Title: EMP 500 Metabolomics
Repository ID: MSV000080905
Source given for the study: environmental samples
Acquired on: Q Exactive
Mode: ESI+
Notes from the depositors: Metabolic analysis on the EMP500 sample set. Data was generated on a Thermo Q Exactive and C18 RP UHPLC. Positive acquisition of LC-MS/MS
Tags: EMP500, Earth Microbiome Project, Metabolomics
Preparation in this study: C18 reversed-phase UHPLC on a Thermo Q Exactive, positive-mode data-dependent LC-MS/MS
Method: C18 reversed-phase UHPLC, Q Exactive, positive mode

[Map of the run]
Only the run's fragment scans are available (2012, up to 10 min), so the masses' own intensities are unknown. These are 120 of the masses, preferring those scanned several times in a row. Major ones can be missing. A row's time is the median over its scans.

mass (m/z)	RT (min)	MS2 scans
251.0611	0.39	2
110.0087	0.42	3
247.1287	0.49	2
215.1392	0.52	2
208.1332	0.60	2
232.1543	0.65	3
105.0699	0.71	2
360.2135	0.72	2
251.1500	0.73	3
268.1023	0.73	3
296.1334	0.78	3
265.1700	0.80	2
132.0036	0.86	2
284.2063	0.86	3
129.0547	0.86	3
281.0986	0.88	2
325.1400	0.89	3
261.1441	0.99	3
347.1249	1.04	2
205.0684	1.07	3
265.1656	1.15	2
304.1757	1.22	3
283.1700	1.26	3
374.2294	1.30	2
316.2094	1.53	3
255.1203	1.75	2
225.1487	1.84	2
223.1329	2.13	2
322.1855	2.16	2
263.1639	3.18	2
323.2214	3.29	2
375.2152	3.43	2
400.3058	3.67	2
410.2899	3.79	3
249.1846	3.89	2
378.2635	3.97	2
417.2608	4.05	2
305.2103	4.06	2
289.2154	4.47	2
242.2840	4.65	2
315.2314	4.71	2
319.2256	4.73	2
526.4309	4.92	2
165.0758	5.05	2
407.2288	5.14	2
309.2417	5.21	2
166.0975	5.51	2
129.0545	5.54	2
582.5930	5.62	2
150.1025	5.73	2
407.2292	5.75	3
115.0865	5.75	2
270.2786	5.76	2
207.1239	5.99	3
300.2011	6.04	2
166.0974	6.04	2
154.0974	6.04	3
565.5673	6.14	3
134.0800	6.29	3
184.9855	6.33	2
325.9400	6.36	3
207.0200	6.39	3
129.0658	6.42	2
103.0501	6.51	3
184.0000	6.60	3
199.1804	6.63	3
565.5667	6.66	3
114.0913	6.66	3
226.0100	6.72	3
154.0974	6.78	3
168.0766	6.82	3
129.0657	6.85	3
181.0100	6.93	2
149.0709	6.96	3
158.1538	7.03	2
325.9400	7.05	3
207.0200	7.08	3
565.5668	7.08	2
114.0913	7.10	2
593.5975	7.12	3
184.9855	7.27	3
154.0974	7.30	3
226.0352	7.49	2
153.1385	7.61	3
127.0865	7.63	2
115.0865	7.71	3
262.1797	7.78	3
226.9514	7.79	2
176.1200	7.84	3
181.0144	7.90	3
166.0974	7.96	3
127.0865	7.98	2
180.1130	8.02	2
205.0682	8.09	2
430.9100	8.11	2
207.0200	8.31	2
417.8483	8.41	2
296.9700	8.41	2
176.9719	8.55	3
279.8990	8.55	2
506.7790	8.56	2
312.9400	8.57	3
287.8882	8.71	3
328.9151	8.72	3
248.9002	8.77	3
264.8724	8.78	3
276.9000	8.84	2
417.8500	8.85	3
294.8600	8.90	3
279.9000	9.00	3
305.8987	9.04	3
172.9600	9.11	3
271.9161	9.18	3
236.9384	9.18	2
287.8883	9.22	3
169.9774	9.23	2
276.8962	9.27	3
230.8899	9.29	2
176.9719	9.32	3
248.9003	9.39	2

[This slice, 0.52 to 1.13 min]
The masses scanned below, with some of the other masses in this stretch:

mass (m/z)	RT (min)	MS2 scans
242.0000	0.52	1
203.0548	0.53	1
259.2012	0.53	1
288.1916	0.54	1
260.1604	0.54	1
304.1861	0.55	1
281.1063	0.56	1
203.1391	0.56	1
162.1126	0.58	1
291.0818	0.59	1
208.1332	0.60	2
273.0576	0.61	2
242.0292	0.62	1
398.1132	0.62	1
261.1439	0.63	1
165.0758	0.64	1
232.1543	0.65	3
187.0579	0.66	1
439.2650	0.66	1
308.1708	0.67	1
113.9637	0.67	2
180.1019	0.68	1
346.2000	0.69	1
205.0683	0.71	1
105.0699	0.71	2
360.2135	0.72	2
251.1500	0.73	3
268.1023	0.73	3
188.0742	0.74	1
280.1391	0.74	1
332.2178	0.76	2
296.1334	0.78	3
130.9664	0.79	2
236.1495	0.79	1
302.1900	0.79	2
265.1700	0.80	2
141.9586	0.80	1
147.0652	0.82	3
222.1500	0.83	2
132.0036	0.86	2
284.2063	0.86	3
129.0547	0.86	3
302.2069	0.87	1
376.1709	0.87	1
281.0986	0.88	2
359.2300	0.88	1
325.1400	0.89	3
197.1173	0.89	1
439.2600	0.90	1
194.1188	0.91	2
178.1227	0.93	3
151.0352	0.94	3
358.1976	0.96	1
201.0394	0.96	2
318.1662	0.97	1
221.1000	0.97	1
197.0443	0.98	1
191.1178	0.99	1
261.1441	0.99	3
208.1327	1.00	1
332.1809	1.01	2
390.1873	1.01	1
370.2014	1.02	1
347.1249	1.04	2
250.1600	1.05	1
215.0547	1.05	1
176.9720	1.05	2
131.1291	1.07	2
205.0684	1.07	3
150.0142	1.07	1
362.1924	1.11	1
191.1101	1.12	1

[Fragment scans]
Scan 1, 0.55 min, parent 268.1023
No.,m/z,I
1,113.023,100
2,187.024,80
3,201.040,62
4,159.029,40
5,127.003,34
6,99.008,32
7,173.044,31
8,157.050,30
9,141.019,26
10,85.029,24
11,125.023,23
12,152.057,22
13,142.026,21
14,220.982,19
C9H18NO8+; most likely C9H14O8 as [M+NH4]+. No structure assigned. (p = 0.98).
Assigned peaks: 201.040: C8H9O6+; 187.024: C7H7O6+; 173.044: C7H9O5+; 159.029: C6H7O5+; 157.050: C7H9O4+; 142.026: C6H6O4+•; 141.019: C6H5O4+; 127.003: C5H3O4+; 125.023: C6H5O3+; 113.023: C5H5O3+; 99.008: C4H3O3+; 85.029: C4H5O2+

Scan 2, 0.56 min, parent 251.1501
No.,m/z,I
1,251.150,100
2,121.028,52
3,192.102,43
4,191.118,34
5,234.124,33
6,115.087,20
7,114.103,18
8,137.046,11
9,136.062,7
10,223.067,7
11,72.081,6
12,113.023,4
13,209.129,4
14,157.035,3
C12H19N4O2+; most likely C12H18N4O2 as [M+H]+. No structure assigned. (p = 0.95).
Structure candidates for C12H18N4O2 [M+H]+, most likely first: N-[4-(diaminomethylideneamino)butyl]-4-hydroxybenzamide, NC(N)=NCCCCNC(=O)c1ccc(O)cc1, p=0.21; other, p=0.79
Assigned peaks: 251.150: C12H19N4O2+ precursor; 234.124: C12H16N3O2+ (loss of NH3); 209.129: C11H17N2O2+ (loss of CH2N2); 192.102: C11H14NO2+ (loss of CH5N3); 191.118: C11H15N2O+ (loss of CH4N2O); 137.046: C5H5N4O+; 121.028: C7H5O2+; 115.087: C5H11N2O+; 114.103: C5H12N3+; 72.081: C4H10N+

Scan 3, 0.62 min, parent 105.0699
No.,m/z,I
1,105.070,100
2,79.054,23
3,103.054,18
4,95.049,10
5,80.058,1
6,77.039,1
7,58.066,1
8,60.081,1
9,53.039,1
Composition C8H9+; not identified further.

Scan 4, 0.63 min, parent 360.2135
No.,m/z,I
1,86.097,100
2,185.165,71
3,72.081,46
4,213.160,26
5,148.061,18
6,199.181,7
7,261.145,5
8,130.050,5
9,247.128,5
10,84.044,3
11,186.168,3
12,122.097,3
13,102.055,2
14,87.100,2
C16H30N3O6+; most likely C16H29N3O6 as [M+H]+. No structure assigned. (p = 0.98). Likely class: Polypeptides.
Structure candidates for C16H29N3O6 [M+H]+, most likely first: Ile-Val-Glu, CCC(C)C(N)C(=O)NC(C(=O)NC(CCC(=O)O)C(=O)O)C(C)C, p=0.48; Leu-Val-Glu, CC(C)CC(N)C(=O)NC(C(=O)NC(CCC(=O)O)C(=O)O)C(C)C, p=0.06; Val-Ile-Glu, CCC(C)C(NC(=O)C(N)C(C)C)C(=O)NC(CCC(=O)O)C(=O)O, p=0.04; other, p=0.42
Assigned peaks: 261.145: C11H21N2O5+ (loss of C5H9NO); 247.128: C10H19N2O5+; 213.160: C11H21N2O2+; 199.181: C11H23N2O+; 185.165: C10H21N2O+; 148.061: C5H10NO4+; 130.050: C5H8NO3+; 86.097: C5H12N+; 72.081: C4H10N+

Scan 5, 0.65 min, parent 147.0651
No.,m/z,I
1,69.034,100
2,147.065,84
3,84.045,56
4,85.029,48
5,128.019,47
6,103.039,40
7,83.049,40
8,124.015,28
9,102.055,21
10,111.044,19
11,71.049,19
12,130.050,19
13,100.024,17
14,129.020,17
Composition C6H11O4+; not identified further. May be an in-source fragment. (p = 1.00).
Assigned peaks: 147.065: C6H11O4+ precursor; 111.044: C6H7O2+ (loss of 2 H2O); 103.039: C4H7O3+ (loss of C2H4O); 85.029: C4H5O2+ (loss of C2H6O2); 83.049: C5H7O+ (loss of CH2O2 + H2O); 71.049: C4H7O+ (loss of C2H4O3); 69.034: C4H5O+ (loss of C2H6O3)

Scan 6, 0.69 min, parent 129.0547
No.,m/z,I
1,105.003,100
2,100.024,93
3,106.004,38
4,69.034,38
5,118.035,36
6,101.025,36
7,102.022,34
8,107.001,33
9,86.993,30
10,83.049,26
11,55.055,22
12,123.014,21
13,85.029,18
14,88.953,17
Precursor loses CH2O2 to 83.049, C2H4O2 to 69.034, C2H2O3 to 55.055. Low-mass fragments fit 85.029 C4H5O2+, 83.049 C5H7O+, 69.034 C4H5O+, 55.055 C4H7+.

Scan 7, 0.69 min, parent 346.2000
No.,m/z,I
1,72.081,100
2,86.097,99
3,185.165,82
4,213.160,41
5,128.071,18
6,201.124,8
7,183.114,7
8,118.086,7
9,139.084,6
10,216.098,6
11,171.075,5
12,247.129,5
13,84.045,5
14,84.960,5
Low-mass fragments fit 128.071 C6H10NO2+, 118.086 C5H12NO2+, 86.097 C5H12N+, 84.045 C4H6NO+, 72.081 C4H10N+. Often a marker: 86.097 (leucine or isoleucine immonium); isomers are possible.

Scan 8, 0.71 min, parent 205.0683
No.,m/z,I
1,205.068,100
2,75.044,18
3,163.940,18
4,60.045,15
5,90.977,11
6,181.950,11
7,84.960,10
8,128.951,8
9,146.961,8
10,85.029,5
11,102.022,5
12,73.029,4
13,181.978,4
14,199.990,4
Low-mass fragments fit 75.044 C3H7O2+, 60.045 C2H6NO+.

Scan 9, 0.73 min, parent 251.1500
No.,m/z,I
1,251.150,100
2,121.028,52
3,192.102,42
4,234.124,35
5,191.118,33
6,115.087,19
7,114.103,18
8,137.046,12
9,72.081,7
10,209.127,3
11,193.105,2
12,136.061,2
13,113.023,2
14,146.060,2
Composition C12H19N4O2+; not identified further. (p = 1.00).
Assigned peaks: 251.150: C12H19N4O2+ precursor; 234.124: C12H16N3O2+ (loss of NH3); 209.127: C11H17N2O2+ (loss of CH2N2); 192.102: C11H14NO2+ (loss of CH5N3); 191.118: C11H15N2O+ (loss of CH4N2O); 137.046: C5H5N4O+; 121.028: C7H5O2+; 115.087: C5H11N2O+; 114.103: C5H12N3+; 72.081: C4H10N+

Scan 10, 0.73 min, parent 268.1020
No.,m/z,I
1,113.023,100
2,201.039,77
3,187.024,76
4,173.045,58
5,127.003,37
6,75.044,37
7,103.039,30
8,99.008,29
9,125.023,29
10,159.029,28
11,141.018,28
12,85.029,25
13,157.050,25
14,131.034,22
C9H18NO8+; most likely C9H14O8 as [M+NH4]+. No structure assigned. (p = 0.98).
Assigned peaks: 201.039: C8H9O6+; 187.024: C7H7O6+; 173.045: C7H9O5+; 159.029: C6H7O5+; 157.050: C7H9O4+; 141.018: C6H5O4+; 131.034: C5H7O4+; 127.003: C5H3O4+; 125.023: C6H5O3+; 113.023: C5H5O3+; 103.039: C4H7O3+; 99.008: C4H3O3+; 85.029: C4H5O2+; 75.044: C3H7O2+

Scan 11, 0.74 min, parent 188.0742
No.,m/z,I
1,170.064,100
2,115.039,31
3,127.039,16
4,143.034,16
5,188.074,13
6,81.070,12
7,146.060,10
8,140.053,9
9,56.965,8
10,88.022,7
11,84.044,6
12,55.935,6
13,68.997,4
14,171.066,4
Ion formula probably C8H14NO2S+. (p = 0.61).
Assigned peaks: 188.074: C8H14NO2S+ precursor; 170.064: C8H12NOS+ (loss of H2O); 140.053: C7H10NS+ (loss of CH4O2); 88.022: C3H6NS+; 84.044: C4H6NO+; 81.070: C6H9+

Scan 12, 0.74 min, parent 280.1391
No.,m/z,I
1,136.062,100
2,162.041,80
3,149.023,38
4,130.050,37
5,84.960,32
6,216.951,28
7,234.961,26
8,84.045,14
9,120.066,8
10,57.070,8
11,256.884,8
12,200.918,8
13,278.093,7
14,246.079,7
Low-mass fragments fit 130.050 C5H8NO3+, 120.066 C4H10NO3+, 84.045 C4H6NO+, 57.070 C4H9+.

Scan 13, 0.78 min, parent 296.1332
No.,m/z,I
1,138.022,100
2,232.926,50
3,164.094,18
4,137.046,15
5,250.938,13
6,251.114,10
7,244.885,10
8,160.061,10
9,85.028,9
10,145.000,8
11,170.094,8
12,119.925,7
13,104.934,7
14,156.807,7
Low-mass fragments fit 85.028 C4H5O2+.

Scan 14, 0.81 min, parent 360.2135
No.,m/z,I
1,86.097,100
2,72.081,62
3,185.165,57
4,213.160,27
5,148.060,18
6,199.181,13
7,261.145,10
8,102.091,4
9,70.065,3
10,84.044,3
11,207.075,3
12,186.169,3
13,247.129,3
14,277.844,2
C16H30N3O6+; most likely C16H29N3O6 as [M+H]+. No structure assigned. (p = 0.97). Likely class: Polypeptides.
Structure candidates for C16H29N3O6 [M+H]+, most likely first: Ile-Val-Glu, CCC(C)C(N)C(=O)NC(C(=O)NC(CCC(=O)O)C(=O)O)C(C)C, p=0.48; Leu-Val-Glu, CC(C)CC(N)C(=O)NC(C(=O)NC(CCC(=O)O)C(=O)O)C(C)C, p=0.06; Val-Ile-Glu, CCC(C)C(NC(=O)C(N)C(C)C)C(=O)NC(CCC(=O)O)C(=O)O, p=0.04; other, p=0.42
Assigned peaks: 261.145: C11H21N2O5+ (loss of C5H9NO); 213.160: C11H21N2O2+; 199.181: C11H23N2O+; 185.165: C10H21N2O+; 148.060: C5H10NO4+; 86.097: C5H12N+; 72.081: C4H10N+

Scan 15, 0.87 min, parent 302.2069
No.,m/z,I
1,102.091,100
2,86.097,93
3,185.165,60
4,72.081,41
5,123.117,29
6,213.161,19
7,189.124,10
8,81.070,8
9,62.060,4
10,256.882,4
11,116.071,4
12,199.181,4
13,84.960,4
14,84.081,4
C14H28N3O4+; most likely C14H27N3O4 as [M+H]+. No structure assigned. (p = 0.99). Likely class: Polypeptides.
Assigned peaks: 213.161: C11H21N2O2+ (loss of C3H7NO2); 189.124: C8H17N2O3+; 185.165: C10H21N2O+; 123.117: C9H15+; 116.071: C5H10NO2+; 102.091: C5H12NO+; 86.097: C5H12N+; 81.070: C6H9+; 72.081: C4H10N+; 62.060: C2H8NO+

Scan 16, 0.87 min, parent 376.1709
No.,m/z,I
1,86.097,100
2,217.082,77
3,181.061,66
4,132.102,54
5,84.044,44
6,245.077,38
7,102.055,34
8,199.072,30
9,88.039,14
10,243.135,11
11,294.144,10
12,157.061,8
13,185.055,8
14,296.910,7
C15H26N3O8+; most likely C15H25N3O8 as [M+H]+. No structure assigned. (p = 0.98). Likely class: Polypeptides.
Structure candidates for C15H25N3O8 [M+H]+, most likely first: Asp-Glu-Leu, CC(C)CC(NC(=O)C(CCC(=O)O)NC(=O)C(N)CC(=O)O)C(=O)O, p=0.10; Asp-Glu-Ile, CCC(C)C(NC(=O)C(CCC(=O)O)NC(=O)C(N)CC(=O)O)C(=O)O, p=0.07; Glu-Asp-Ile, CCC(C)C(NC(=O)C(CC(=O)O)NC(=O)C(N)CCC(=O)O)C(=O)O, p=0.04; other, p=0.79
Assigned peaks: 294.144: C14H20N3O4+; 245.077: C9H13N2O6+; 243.135: C11H19N2O4+; 217.082: C8H13N2O5+; 199.072: C8H11N2O4+; 185.055: C7H9N2O4+; 181.061: C8H9N2O3+; 157.061: C6H9N2O3+; 132.102: C6H14NO2+; 102.055: C4H8NO2+; 88.039: C3H6NO2+; 86.097: C5H12N+; 84.044: C4H6NO+

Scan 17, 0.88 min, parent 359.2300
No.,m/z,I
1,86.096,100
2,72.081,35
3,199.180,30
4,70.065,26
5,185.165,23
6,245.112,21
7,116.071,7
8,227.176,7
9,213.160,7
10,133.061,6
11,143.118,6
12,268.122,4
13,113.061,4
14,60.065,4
C16H31N4O5+; most likely C16H30N4O5 as [M+H]+. No structure assigned. (p = 0.91). Likely class: Polypeptides.
Assigned peaks: 245.112: C10H17N2O5+; 227.176: C12H23N2O2+; 213.160: C11H21N2O2+; 199.180: C11H23N2O+; 185.165: C10H21N2O+; 143.118: C7H15N2O+; 133.061: C4H9N2O3+; 116.071: C5H10NO2+; 86.096: C5H12N+; 72.081: C4H10N+; 70.065: C4H8N+

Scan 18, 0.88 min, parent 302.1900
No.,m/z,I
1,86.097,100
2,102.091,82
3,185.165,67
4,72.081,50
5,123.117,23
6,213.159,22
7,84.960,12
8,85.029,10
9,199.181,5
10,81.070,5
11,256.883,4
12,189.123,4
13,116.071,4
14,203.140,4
Low-mass fragments fit 123.117 C9H15+, 86.097 C5H12N+, 85.029 C4H5O2+, 81.070 C6H9+, 72.081 C4H10N+. Often a marker: 86.097 (leucine or isoleucine immonium); isomers are possible.

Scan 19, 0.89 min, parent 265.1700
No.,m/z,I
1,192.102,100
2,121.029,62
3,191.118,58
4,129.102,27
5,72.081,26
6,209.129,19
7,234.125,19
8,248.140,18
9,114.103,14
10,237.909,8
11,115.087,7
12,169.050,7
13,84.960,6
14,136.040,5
Low-mass fragments fit 115.087 C5H11N2O+, 72.081 C4H10N+.

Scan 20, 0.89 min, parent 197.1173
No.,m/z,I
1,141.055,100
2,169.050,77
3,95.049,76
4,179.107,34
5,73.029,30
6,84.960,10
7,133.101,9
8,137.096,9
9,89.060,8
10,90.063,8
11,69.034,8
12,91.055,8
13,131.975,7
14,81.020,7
Composition C11H17O3+; not identified further. (p = 0.92).
Structure candidates for C11H16O3 [M+H]+, most likely first: 4-methyl-4-(4-methylpent-3-enyl)-1,3-dioxin-2-one, CC(C)=CCCC1(C)C=COC(=O)O1, p=0.08; COC1=CC(O)C(=O)C(C(C)(C)C)=C1 (in silico), p=0.03; other, p=0.89
Assigned peaks: 179.107: C11H15O2+ (loss of H2O); 141.055: C7H9O3+ (loss of C4H8); 137.096: C9H13O+ (loss of C2H4O2); 133.101: C10H13+ (loss of CH2O2 + H2O); 95.049: C6H7O+; 91.055: C7H7+; 73.029: C3H5O2+; 69.034: C4H5O+

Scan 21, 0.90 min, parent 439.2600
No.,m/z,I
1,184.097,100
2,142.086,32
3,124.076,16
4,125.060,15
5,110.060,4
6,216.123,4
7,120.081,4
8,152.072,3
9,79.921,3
Low-mass fragments fit 125.060 C7H9O2+, 124.076 C7H10NO+. Tentative formulas, best first: C26H35N2O4+ 0.20.

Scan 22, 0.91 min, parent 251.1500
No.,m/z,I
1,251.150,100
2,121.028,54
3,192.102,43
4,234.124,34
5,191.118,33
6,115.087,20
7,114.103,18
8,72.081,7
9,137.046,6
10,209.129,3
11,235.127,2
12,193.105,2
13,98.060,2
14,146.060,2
C12H19N4O2+; most likely C12H18N4O2 as [M+H]+. No structure assigned. (p = 0.98).
Structure candidates for C12H18N4O2 [M+H]+, most likely first: N-[4-(diaminomethylideneamino)butyl]-4-hydroxybenzamide, NC(N)=NCCCCNC(=O)c1ccc(O)cc1, p=0.21; other, p=0.79
Assigned peaks: 251.150: C12H19N4O2+ precursor; 234.124: C12H16N3O2+ (loss of NH3); 209.129: C11H17N2O2+ (loss of CH2N2); 192.102: C11H14NO2+ (loss of CH5N3); 191.118: C11H15N2O+ (loss of CH4N2O); 137.046: C5H5N4O+; 121.028: C7H5O2+; 115.087: C5H11N2O+; 114.103: C5H12N3+; 72.081: C4H10N+

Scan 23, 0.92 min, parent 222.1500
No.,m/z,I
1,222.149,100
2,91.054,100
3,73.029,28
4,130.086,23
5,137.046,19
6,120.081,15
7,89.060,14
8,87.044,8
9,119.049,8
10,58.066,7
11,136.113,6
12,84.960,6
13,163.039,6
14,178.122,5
Ion formula probably C13H20NO2+. (p = 0.90).
Assigned peaks: 222.149: C13H20NO2+ precursor; 178.122: C11H16NO+ (loss of C2H4O); 136.113: C9H14N+ (loss of C4H6O2); 130.086: C6H12NO2+ (loss of C7H8); 120.081: C8H10N+; 119.049: C8H7O+; 91.054: C7H7+; 87.044: C4H7O2+; 73.029: C3H5O2+; 58.066: C3H8N+

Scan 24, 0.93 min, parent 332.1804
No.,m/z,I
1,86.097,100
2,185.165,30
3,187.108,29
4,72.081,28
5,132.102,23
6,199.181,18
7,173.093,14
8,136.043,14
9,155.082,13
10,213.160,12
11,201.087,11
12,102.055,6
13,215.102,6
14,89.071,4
C14H26N3O6+; most likely C14H25N3O6 as [M+H]+. No structure assigned. (p = 0.95).
Assigned peaks: 215.102: C9H15N2O4+; 213.160: C11H21N2O2+; 201.087: C8H13N2O4+; 199.181: C11H23N2O+; 187.108: C8H15N2O3+; 185.165: C10H21N2O+; 173.093: C7H13N2O3+; 155.082: C7H11N2O2+; 132.102: C6H14NO2+; 102.055: C4H8NO2+; 89.071: C3H9N2O+; 86.097: C5H12N+; 72.081: C4H10N+

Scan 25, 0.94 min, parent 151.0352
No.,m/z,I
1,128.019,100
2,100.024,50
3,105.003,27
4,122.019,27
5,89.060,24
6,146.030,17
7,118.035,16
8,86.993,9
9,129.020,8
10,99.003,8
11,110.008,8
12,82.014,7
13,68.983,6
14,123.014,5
Reads as magnesium adduct ion (MgC5H7N2O2+). (p = 0.79)

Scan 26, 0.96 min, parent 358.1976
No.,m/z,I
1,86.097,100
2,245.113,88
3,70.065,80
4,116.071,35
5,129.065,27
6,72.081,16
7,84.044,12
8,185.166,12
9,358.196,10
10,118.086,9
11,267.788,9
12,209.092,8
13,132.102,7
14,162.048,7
C16H28N3O6+; most likely C16H27N3O6 as [M+H]+. No structure assigned. (p = 0.93).
Assigned peaks: 358.196: C16H28N3O6+ precursor; 245.113: C10H17N2O5+; 209.092: C10H13N2O3+; 185.166: C10H21N2O+; 132.102: C6H14NO2+; 129.065: C5H9N2O2+; 118.086: C5H12NO2+; 116.071: C5H10NO2+; 86.097: C5H12N+; 84.044: C4H6NO+; 72.081: C4H10N+; 70.065: C4H8N+

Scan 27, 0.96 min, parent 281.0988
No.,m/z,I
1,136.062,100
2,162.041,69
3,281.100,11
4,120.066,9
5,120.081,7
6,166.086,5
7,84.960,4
Tentatively 3-hydroxy-2-(7H-purin-6-ylcarbamoylamino)butanoic acid, CC(O)C(NC(=O)Nc1ncnc2nc[nH]c12)C(=O)O (C10H12N6O4, [M+H]+). (p = 0.66).
Structure candidates for C10H12N6O4 [M+H]+, most likely first: 3-hydroxy-2-(7H-purin-6-ylcarbamoylamino)butanoic acid, CC(O)C(NC(=O)Nc1ncnc2nc[nH]c12)C(=O)O, p=0.66; other, p=0.34
Assigned peaks: 281.100: C10H13N6O4+ precursor; 162.041: C6H4N5O+; 136.062: C5H6N5+; 120.066: C4H10NO3+

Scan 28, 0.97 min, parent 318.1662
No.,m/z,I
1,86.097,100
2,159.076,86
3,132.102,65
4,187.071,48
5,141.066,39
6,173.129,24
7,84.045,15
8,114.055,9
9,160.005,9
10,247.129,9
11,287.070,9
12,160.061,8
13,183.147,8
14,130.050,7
C13H24N3O6+; most likely C13H23N3O6 as [M+H]+. No structure assigned. (p = 0.97).
Assigned peaks: 247.129: C10H19N2O5+ (loss of C3H5NO); 187.071: C7H11N2O4+; 173.129: C8H17N2O2+; 160.061: C6H10NO4+; 159.076: C6H11N2O3+; 141.066: C6H9N2O2+; 132.102: C6H14NO2+; 130.050: C5H8NO3+; 114.055: C5H8NO2+; 86.097: C5H12N+; 84.045: C4H6NO+

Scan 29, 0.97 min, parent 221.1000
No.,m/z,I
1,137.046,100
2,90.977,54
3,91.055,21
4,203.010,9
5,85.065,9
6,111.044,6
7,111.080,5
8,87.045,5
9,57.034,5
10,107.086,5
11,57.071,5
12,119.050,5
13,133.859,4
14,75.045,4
Low-mass fragments fit 91.055 C7H7+, 85.065 C5H9O+. Often a marker: 91.055 (benzyl or tropylium); isomers are possible.

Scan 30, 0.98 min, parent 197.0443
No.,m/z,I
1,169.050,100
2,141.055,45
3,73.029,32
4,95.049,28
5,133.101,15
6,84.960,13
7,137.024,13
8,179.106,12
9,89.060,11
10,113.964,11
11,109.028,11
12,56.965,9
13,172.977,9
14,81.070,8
Ion formula probably C9H9O5+. (p = 0.86).
Assigned peaks: 169.050: C8H9O4+ (loss of CO); 141.055: C7H9O3+ (loss of C2O2); 137.024: C7H5O3+ (loss of C2H4O2); 109.028: C6H5O2+ (loss of C3H4O3); 95.049: C6H7O+; 81.070: C6H9+; 73.029: C3H5O2+

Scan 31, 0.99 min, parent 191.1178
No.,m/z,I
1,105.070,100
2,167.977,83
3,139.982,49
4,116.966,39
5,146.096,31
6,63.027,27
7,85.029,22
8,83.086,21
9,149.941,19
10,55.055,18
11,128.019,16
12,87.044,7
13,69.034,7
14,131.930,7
C11H15N2O+; most likely C11H14N2O as [M+H]+. No structure assigned. Some main peaks are unassigned, so the spectrum may be mixed.

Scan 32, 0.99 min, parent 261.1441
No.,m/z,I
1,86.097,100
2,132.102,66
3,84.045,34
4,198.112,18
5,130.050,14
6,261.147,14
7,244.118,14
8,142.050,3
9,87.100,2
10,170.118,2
Putatively gamma-Glutamylleucine (C11H20N2O5, [M+H]+): CC(C)CC(NC(=O)CCC(N)C(=O)O)C(=O)O Regioisomers cannot be ruled out by MS2. Compound class: Organic acids and derivatives > Carboxylic acids and derivatives.
Assigned peaks: 261.147: C11H21N2O5+ precursor; 244.118: C11H18NO5+ (loss of NH3); 198.112: C10H16NO3+ (loss of CH5NO2); 170.118: C9H16NO2+ (loss of C2H5NO3); 142.050: C6H8NO3+; 132.102: C6H14NO2+; 130.050: C5H8NO3+; 86.097: C5H12N+; 84.045: C4H6NO+

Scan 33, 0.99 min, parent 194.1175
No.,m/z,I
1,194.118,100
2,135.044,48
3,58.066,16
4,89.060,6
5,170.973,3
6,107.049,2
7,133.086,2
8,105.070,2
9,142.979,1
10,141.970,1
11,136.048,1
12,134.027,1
C11H16NO2+; most likely C11H16NO2 as [M]+. No structure assigned. (p = 0.86).
Structure candidates for C11H16NO2 [M]+, most likely first: (4-carboxyphenyl)methyl-trimethylazanium, C[N+](C)(C)Cc1ccc(C(=O)O)cc1, p=0.57; (3-carboxyphenyl)methyl-trimethylazanium, C[N+](C)(C)Cc1cccc(C(=O)O)c1, p=0.06; other, p=0.37
Assigned peaks: 194.118: C11H16NO2+ precursor; 135.044: C8H7O2+ (loss of C3H9N); 107.049: C7H7O+ (loss of C4H9NO); 58.066: C3H8N+

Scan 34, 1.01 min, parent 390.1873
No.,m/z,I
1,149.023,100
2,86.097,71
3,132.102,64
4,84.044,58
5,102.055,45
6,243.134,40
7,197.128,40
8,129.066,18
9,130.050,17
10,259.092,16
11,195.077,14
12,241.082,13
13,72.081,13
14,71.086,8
[M+H]+ of C16H27N3O8; a weak lead is Glu-Glu-Leu, CC(C)CC(NC(=O)C(CCC(=O)O)NC(=O)C(N)CCC(=O)O)C(=O)O or something close to it. (p = 0.52). Likely class: Polypeptides.
Structure candidates for C16H27N3O8 [M+H]+, most likely first: Glu-Glu-Leu, CC(C)CC(NC(=O)C(CCC(=O)O)NC(=O)C(N)CCC(=O)O)C(=O)O, p=0.34; Glu-Glu-Ile, CCC(C)C(NC(=O)C(CCC(=O)O)NC(=O)C(N)CCC(=O)O)C(=O)O, p=0.10; other, p=0.56
Assigned peaks: 259.092: C10H15N2O6+; 243.134: C11H19N2O4+; 241.082: C10H13N2O5+; 197.128: C10H17N2O2+; 195.077: C9H11N2O3+; 149.023: C8H5O3+; 132.102: C6H14NO2+; 130.050: C5H8NO3+; 129.066: C5H9N2O2+; 102.055: C4H8NO2+; 86.097: C5H12N+; 84.044: C4H6NO+; 72.081: C4H10N+; 71.086: C5H11+

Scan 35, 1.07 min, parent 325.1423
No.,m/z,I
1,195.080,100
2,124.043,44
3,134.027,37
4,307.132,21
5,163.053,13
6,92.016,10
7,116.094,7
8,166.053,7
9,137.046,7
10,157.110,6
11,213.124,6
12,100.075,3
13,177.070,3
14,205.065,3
Ion formula probably C12H25N2O6S+. (p = 0.64).
Assigned peaks: 307.132: C12H23N2O5S+ (loss of H2O); 213.124: C10H17N2O3+; 195.080: C6H15N2O3S+; 166.053: C5H12NO3S+; 163.053: C5H11N2O2S+; 134.027: C4H8NO2S+; 124.043: C3H10NO2S+; 92.016: C2H6NOS+

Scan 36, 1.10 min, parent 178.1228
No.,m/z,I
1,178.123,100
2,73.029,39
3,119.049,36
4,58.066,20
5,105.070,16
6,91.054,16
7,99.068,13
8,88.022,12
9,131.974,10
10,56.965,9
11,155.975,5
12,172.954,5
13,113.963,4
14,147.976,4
Composition C11H16NO+; not identified further. (p = 0.99).
Assigned peaks: 178.123: C11H16NO+ precursor; 119.049: C8H7O+ (loss of C3H9N); 105.070: C8H9+ (loss of C3H7NO); 91.054: C7H7+ (loss of C4H9NO); 58.066: C3H8N+

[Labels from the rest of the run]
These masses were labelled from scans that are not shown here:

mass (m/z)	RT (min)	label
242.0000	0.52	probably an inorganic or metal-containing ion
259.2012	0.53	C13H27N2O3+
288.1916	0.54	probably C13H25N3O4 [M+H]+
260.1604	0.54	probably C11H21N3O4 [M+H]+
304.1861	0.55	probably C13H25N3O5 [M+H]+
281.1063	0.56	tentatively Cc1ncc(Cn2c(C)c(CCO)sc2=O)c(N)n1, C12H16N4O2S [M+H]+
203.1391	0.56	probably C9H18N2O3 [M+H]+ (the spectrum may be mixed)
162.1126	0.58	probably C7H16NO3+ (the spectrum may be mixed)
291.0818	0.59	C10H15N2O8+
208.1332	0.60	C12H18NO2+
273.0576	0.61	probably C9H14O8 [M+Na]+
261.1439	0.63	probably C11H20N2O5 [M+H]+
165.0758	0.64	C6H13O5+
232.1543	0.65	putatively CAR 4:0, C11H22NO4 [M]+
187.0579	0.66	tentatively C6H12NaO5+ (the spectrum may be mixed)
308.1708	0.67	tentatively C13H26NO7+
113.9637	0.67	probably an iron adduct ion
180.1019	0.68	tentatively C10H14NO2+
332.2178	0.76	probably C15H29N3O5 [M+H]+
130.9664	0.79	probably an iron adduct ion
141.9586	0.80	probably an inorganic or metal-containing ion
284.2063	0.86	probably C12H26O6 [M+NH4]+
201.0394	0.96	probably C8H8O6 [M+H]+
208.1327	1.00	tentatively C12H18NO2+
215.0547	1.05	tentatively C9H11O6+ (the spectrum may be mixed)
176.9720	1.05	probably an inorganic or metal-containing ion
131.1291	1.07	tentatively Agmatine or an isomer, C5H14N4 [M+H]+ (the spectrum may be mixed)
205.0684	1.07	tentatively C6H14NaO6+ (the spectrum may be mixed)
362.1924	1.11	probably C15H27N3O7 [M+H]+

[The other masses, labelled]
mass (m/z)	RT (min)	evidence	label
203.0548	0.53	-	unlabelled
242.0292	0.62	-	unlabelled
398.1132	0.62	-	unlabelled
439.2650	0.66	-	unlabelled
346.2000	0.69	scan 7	unlabelled
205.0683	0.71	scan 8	unlabelled
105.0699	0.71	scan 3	probably C8H9+
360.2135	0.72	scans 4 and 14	probably C16H29N3O6 [M+H]+
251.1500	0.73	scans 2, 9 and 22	probably C12H18N4O2 [M+H]+
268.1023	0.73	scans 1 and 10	probably C9H14O8 [M+NH4]+
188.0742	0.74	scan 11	tentatively C8H14NO2S+
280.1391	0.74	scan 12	unlabelled
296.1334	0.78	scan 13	unlabelled
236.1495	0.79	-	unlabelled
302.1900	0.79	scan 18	unlabelled
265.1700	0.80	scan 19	unlabelled
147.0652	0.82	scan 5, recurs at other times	C6H11O4+ (perhaps background, or a peak's tail)
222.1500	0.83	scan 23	tentatively C13H20NO2+
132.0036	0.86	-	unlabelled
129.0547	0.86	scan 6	unlabelled
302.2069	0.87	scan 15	probably C14H27N3O4 [M+H]+
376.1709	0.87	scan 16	probably C15H25N3O8 [M+H]+
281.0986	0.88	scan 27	tentatively 3-hydroxy-2-(7H-purin-6-ylcarbamoylamino)butanoic acid, C10H12N6O4 [M+H]+
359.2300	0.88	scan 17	probably C16H30N4O5 [M+H]+
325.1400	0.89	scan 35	tentatively C12H25N2O6S+
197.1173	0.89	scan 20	C11H17O3+
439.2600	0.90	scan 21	unlabelled
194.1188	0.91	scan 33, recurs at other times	probably C11H16NO2 [M]+ (perhaps background, or a peak's tail)
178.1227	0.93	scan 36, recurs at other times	C11H16NO+ (perhaps background, or a peak's tail)
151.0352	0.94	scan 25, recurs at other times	probably a magnesium adduct ion (perhaps background, or a peak's tail)
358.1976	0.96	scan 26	probably C16H27N3O6 [M+H]+
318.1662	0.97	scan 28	probably C13H23N3O6 [M+H]+
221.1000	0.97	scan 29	unlabelled
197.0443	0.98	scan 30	tentatively C9H9O5+
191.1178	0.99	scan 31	probably C11H14N2O [M+H]+ (the spectrum may be mixed)
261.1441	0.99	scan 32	putatively gamma-Glutamylleucine or an isomer, C11H20N2O5 [M+H]+
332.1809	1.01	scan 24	probably C14H25N3O6 [M+H]+
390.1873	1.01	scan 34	tentatively Glu-Glu-Leu or an isomer, C16H27N3O8 [M+H]+
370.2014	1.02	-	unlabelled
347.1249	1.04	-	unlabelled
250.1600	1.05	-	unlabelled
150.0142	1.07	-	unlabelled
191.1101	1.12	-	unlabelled